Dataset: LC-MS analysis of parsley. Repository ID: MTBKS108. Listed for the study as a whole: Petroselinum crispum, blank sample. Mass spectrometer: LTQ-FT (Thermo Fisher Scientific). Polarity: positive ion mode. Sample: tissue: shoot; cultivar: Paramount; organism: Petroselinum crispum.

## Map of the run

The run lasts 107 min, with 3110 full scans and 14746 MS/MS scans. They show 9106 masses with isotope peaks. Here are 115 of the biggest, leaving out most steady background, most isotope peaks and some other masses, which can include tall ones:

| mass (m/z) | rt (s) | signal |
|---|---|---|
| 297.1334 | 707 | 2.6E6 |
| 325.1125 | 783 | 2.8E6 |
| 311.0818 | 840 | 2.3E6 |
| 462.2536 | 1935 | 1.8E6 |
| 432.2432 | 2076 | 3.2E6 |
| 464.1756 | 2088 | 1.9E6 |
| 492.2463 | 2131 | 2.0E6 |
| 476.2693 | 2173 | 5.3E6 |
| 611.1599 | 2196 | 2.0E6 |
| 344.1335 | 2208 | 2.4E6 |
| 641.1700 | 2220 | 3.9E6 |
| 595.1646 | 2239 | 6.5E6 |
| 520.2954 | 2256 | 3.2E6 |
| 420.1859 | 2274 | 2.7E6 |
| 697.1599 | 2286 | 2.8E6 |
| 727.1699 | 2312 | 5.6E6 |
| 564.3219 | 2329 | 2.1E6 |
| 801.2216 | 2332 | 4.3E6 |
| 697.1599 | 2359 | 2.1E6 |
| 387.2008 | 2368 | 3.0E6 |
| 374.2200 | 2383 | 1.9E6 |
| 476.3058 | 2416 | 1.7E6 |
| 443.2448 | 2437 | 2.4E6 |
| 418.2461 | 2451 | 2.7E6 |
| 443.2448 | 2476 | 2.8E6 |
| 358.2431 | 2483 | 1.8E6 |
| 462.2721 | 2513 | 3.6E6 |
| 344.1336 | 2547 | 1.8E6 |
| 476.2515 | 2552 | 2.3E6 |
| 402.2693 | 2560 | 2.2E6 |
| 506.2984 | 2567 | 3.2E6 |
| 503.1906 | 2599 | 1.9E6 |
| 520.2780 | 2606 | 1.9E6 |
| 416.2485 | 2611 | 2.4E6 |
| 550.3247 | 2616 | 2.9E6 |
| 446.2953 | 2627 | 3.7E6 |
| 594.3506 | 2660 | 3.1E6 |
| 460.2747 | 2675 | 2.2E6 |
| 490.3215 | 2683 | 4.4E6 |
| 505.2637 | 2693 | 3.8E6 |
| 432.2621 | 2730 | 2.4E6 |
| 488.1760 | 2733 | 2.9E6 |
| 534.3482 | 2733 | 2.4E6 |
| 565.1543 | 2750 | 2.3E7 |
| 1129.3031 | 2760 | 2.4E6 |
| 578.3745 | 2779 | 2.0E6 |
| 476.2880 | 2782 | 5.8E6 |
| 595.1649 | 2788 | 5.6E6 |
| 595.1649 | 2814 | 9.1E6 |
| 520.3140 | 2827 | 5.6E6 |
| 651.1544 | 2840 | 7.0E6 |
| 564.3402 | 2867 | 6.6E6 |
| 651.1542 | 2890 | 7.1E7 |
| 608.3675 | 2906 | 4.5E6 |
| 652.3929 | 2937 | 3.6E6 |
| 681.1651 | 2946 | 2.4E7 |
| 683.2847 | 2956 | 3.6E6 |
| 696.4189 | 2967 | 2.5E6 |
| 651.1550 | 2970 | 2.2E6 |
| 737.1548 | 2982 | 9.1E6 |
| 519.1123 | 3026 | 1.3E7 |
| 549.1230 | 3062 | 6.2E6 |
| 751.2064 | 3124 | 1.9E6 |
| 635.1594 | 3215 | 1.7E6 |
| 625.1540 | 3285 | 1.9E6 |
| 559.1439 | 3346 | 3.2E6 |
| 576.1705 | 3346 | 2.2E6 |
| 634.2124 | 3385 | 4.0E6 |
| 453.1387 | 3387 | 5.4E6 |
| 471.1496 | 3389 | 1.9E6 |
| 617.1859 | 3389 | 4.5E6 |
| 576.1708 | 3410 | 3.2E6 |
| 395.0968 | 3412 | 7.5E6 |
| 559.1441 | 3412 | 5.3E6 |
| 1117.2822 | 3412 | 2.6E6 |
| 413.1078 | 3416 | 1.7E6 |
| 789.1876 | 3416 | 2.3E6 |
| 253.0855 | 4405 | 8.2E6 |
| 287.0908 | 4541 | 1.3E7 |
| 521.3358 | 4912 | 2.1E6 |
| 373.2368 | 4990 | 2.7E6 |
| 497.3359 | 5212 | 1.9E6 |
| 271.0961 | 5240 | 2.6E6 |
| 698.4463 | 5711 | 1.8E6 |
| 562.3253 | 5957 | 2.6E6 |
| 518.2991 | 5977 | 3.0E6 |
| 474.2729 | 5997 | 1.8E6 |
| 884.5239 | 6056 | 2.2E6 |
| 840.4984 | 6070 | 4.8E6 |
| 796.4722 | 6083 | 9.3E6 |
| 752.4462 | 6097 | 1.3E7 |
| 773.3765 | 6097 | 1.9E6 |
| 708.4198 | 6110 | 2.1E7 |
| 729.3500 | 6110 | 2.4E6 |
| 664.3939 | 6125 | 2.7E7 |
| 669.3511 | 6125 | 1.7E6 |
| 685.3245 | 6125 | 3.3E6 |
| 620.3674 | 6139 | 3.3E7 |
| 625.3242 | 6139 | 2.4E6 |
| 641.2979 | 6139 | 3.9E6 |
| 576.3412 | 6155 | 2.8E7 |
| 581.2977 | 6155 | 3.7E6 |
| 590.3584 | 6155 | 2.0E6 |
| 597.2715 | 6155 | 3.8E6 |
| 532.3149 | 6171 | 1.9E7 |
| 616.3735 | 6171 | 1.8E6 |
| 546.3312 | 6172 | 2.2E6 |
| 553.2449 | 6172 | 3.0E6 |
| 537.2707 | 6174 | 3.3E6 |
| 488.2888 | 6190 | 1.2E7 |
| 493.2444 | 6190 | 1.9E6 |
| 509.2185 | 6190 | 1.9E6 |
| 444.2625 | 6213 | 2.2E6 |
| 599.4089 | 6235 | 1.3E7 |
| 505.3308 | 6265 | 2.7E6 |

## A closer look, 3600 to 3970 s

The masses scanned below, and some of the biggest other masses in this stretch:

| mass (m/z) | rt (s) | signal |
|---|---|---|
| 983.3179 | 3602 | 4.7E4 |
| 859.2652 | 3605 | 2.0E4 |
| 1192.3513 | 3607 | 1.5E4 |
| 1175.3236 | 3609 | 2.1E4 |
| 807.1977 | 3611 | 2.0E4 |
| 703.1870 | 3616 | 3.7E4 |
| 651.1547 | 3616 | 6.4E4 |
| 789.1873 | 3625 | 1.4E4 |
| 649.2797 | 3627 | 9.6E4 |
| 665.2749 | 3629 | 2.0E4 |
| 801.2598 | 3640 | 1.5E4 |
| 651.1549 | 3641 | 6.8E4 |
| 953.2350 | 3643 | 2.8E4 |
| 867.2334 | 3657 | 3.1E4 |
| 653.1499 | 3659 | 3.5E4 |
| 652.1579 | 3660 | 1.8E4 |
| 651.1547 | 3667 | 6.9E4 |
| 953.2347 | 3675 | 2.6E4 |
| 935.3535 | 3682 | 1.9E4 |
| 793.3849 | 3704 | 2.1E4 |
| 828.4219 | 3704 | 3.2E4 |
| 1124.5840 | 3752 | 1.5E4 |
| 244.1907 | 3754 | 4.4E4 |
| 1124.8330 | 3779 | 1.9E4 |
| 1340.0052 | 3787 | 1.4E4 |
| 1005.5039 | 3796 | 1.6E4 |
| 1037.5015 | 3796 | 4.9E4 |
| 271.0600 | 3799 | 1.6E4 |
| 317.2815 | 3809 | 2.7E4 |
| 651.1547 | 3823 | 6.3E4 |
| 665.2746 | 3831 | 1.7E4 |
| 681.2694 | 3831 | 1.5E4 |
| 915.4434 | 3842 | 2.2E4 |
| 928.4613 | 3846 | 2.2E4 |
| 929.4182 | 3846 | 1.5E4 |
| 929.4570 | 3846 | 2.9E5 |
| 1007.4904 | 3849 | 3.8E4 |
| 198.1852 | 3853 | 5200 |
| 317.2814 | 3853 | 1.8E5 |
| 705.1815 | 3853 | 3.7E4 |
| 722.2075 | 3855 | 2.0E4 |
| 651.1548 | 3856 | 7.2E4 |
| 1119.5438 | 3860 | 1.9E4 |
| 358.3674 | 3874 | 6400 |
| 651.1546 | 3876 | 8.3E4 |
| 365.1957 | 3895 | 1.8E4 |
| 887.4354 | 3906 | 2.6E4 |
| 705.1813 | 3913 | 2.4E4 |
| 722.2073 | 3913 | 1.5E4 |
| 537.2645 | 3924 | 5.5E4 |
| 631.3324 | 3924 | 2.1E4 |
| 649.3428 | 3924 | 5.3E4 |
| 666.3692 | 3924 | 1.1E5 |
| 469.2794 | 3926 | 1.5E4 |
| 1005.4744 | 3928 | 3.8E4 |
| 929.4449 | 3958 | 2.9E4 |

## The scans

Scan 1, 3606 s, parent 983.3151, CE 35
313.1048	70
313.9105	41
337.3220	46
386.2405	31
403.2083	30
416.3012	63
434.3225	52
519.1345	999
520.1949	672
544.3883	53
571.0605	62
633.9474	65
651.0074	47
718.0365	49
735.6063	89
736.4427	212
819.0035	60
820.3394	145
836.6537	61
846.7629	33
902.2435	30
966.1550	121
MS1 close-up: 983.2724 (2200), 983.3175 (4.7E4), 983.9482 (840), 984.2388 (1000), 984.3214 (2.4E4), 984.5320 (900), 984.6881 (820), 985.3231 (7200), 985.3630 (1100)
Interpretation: Ion formula probably C46H56NaO22+. Some main peaks are unassigned, so the spectrum may be mixed.

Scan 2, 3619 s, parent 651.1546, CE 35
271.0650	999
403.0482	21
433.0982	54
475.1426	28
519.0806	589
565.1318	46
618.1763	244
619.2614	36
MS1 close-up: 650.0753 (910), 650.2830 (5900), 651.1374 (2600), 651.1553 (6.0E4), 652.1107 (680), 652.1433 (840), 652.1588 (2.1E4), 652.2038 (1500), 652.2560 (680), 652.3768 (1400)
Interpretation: Formula candidates: C37H26F3N2O4S+ 0.32. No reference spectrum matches.

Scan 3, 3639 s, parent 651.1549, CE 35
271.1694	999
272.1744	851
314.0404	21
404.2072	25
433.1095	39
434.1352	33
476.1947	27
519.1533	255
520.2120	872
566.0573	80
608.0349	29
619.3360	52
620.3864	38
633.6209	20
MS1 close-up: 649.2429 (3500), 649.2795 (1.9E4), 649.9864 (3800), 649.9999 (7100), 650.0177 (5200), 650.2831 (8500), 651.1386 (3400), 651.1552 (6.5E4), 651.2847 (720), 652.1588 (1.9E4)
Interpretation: Composition C29H31O17+; not identified further. This scan alone may not settle the call.

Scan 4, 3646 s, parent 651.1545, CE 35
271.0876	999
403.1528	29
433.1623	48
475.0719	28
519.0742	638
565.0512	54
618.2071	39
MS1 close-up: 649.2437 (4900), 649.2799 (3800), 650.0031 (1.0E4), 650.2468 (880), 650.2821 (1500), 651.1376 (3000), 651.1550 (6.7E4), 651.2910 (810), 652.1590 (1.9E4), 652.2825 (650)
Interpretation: Composition C29H31O17+; not identified further. This scan alone may not settle the call. Some main peaks are unassigned, so the spectrum may be mixed.

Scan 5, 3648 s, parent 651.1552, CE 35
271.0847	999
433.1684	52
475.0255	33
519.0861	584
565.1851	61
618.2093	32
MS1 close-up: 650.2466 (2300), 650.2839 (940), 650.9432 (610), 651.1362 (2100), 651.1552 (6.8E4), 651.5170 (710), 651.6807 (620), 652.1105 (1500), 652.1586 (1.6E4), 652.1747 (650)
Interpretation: Composition C29H31O17+; not identified further. This scan alone may not settle the call. Some main peaks are unassigned, so the spectrum may be mixed.

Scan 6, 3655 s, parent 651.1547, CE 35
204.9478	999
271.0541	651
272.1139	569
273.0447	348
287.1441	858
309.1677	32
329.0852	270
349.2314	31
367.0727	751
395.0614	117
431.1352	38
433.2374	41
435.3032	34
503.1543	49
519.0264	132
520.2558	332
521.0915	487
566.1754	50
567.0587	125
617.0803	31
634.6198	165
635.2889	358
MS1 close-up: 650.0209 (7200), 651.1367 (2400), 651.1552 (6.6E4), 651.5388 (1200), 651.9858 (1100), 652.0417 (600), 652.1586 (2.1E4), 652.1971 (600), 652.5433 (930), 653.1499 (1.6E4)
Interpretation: Composition C29H31O17+; not identified further. This scan alone may not settle the call. (p = 0.98).
Peaks:
m/z 273.0447 C7H13O11+
m/z 287.1441 C21H19O+
m/z 367.0727 C9H19O15+
m/z 395.0614 C17H15O11+
m/z 503.1543 C25H27O11+
m/z 521.0915 C23H21O14+

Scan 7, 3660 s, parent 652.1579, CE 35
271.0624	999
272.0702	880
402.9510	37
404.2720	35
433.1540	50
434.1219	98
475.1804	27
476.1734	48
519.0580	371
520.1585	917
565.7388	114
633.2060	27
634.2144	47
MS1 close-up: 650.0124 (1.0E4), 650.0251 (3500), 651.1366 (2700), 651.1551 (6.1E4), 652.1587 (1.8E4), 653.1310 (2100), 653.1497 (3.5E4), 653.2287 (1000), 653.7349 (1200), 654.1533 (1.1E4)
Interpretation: Ion formula probably C29H31O17+. What was isolated is the M+1 isotope of that ion.

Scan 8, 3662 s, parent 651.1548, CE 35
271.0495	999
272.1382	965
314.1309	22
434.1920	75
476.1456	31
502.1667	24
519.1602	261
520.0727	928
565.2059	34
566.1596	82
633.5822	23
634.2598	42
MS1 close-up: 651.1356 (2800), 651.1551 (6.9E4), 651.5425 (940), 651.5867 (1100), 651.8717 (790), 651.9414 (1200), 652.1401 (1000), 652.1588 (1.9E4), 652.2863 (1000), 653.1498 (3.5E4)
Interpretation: Composition C29H31O17+; not identified further. This scan alone may not settle the call.

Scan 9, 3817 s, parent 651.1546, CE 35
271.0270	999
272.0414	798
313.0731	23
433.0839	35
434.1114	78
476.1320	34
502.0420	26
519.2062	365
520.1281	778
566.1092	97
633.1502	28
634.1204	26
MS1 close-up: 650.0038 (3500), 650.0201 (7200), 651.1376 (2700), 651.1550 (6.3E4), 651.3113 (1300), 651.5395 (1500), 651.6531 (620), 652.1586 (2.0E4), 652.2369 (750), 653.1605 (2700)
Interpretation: Composition C29H31O17+; not identified further. This scan alone may not settle the call. Some main peaks are unassigned, so the spectrum may be mixed.

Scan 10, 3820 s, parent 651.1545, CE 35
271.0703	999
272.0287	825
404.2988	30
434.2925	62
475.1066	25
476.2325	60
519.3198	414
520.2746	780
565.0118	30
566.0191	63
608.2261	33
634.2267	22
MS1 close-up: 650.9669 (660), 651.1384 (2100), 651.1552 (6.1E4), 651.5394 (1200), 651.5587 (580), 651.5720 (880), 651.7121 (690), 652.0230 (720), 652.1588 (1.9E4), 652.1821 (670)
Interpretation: Composition C29H31O17+; not identified further. This scan alone may not settle the call. Some main peaks are unassigned, so the spectrum may be mixed.

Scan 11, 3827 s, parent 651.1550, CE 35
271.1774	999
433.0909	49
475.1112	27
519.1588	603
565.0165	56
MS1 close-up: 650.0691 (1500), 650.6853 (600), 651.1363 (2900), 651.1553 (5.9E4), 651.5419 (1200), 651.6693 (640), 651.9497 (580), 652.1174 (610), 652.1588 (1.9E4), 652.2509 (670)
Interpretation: Composition C29H31O17+; not identified further. This scan alone may not settle the call. Some main peaks are unassigned, so the spectrum may be mixed.

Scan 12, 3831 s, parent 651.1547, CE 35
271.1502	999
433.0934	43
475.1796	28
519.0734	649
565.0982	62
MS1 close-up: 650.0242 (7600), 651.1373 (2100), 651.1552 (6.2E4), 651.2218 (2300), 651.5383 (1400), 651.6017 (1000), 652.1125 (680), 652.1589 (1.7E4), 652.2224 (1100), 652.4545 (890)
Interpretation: Composition C29H31O17+; not identified further. This scan alone may not settle the call.

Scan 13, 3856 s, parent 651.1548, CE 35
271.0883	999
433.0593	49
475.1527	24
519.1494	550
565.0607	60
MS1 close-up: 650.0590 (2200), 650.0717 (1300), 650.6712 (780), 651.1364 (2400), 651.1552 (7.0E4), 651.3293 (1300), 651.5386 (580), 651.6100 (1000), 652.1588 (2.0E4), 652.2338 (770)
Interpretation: Formula candidates: C37H26F3N2O4S+ 0.25. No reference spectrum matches.

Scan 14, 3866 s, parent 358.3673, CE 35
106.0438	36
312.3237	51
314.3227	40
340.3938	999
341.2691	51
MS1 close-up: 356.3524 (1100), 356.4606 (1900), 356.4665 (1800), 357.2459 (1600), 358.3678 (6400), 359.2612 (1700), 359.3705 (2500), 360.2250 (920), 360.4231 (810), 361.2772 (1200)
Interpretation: Ion formula probably C22H48NO2+. Some main peaks are unassigned, so the spectrum may be mixed.

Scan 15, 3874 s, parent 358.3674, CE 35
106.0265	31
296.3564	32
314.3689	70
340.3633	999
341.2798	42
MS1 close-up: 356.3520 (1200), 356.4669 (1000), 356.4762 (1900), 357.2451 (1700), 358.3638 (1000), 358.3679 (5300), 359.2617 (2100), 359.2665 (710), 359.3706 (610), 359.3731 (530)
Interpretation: Ion formula probably C22H48NO2+. Some main peaks are unassigned, so the spectrum may be mixed.

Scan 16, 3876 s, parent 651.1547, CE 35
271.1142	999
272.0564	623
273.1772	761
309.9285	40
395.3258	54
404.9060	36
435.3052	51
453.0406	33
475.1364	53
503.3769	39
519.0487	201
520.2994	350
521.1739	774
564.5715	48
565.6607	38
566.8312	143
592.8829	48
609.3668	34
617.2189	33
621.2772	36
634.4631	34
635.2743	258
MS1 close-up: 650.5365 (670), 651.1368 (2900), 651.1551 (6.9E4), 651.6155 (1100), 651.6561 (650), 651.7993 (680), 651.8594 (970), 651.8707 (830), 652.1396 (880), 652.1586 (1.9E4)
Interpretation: Formula candidates: C23H32N4O16P+ 0.09. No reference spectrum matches.

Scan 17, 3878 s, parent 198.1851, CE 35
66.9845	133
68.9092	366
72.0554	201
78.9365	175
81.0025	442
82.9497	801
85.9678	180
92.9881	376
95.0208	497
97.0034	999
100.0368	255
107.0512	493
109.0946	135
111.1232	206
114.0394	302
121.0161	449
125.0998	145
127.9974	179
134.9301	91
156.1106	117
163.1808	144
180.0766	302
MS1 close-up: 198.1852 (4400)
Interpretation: Ion formula probably C12H24NO+. Some main peaks are unassigned, so the spectrum may be mixed.

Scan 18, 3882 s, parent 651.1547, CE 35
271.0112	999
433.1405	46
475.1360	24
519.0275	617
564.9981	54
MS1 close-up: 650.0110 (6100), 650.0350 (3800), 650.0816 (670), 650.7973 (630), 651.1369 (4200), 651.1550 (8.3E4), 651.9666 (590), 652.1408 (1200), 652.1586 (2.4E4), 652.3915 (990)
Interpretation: Formula candidates: C23H32N4O16P+ 0.09. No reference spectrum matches.

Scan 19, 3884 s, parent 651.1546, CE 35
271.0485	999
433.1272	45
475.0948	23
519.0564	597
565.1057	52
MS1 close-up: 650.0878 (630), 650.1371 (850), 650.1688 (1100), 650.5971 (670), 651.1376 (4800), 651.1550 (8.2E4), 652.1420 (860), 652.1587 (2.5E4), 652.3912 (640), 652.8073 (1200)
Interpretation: Formula candidates: C33H33O10P2+ 0.13. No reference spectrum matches.

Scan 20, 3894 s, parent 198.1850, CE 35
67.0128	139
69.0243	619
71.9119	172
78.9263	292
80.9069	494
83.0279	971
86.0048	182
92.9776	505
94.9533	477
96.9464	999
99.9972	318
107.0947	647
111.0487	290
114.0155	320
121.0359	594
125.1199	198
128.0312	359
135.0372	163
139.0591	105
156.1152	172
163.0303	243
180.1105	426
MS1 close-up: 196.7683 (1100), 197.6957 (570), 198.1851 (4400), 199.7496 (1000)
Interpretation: Ion formula probably C12H24NO+. Some main peaks are unassigned, so the spectrum may be mixed.

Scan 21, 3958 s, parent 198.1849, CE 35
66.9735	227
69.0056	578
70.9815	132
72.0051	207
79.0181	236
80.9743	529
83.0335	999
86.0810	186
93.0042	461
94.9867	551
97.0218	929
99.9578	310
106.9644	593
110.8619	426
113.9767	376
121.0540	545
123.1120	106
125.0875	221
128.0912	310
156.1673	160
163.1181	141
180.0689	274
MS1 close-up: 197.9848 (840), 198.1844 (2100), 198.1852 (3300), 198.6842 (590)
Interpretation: Ion formula probably C12H24NO+. Some main peaks are unassigned, so the spectrum may be mixed. The spectrum may be mixed.

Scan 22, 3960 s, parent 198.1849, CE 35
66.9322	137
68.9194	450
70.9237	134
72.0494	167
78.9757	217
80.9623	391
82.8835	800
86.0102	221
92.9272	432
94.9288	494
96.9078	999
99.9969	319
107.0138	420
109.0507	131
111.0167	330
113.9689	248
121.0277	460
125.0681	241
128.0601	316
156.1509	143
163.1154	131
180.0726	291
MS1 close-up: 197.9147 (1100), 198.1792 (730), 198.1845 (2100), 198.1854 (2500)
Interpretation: Ion formula probably C12H24NO+. This scan alone may not settle the call. Some main peaks are unassigned, so the spectrum may be mixed. The spectrum may be mixed.

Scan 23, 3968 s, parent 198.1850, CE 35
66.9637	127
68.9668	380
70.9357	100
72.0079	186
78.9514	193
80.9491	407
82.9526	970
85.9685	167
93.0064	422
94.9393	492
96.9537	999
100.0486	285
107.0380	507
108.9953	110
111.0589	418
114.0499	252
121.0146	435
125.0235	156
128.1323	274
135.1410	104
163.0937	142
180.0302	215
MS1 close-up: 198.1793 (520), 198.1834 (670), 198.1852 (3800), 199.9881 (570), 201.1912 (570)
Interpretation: Ion formula probably C12H24NO+. Some main peaks are unassigned, so the spectrum may be mixed.

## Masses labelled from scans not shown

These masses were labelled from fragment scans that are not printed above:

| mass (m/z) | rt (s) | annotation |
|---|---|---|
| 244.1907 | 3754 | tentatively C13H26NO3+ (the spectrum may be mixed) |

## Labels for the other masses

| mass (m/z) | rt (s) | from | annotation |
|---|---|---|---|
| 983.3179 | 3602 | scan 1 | tentatively C46H56NaO22+ (the spectrum may be mixed) |
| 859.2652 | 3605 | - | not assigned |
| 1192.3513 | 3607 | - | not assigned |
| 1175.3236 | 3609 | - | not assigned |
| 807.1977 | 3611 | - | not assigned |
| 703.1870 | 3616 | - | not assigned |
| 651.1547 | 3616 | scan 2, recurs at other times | not assigned (perhaps background, or a peak's tail) |
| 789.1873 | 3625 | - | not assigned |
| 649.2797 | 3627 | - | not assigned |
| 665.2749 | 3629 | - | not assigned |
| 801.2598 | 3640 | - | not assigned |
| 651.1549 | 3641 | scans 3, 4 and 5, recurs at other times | probably C29H31O17+ (perhaps background, or a peak's tail) |
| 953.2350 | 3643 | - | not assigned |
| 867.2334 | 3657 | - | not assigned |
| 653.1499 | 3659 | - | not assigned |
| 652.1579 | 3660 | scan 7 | perhaps an isotope peak of C29H31O17+ |
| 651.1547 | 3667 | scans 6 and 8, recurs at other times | probably C29H31O17+ (perhaps background, or a peak's tail) |
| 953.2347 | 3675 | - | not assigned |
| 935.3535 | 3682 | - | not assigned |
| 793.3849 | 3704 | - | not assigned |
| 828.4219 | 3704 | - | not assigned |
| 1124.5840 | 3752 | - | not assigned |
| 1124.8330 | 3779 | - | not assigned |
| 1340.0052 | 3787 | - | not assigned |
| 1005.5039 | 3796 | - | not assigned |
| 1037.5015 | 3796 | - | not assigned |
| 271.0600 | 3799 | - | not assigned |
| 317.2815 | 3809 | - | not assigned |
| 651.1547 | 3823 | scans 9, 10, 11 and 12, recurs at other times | probably C29H31O17+ (the spectrum may be mixed) (perhaps background, or a peak's tail) |
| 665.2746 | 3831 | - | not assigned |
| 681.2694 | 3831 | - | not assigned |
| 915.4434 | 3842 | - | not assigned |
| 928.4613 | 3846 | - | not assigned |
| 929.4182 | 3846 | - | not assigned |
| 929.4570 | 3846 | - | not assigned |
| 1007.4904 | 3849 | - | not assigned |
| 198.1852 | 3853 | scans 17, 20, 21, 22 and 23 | tentatively C12H24NO+ (the spectrum may be mixed) |
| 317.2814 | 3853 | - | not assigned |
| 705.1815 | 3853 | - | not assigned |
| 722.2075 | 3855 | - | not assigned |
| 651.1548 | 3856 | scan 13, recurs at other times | not assigned (perhaps background, or a peak's tail) |
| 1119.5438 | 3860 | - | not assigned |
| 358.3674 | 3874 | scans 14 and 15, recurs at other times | tentatively C22H48NO2+ (the spectrum may be mixed) (perhaps background, or a peak's tail) |
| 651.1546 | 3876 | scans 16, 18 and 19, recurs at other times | not assigned (perhaps background, or a peak's tail) |
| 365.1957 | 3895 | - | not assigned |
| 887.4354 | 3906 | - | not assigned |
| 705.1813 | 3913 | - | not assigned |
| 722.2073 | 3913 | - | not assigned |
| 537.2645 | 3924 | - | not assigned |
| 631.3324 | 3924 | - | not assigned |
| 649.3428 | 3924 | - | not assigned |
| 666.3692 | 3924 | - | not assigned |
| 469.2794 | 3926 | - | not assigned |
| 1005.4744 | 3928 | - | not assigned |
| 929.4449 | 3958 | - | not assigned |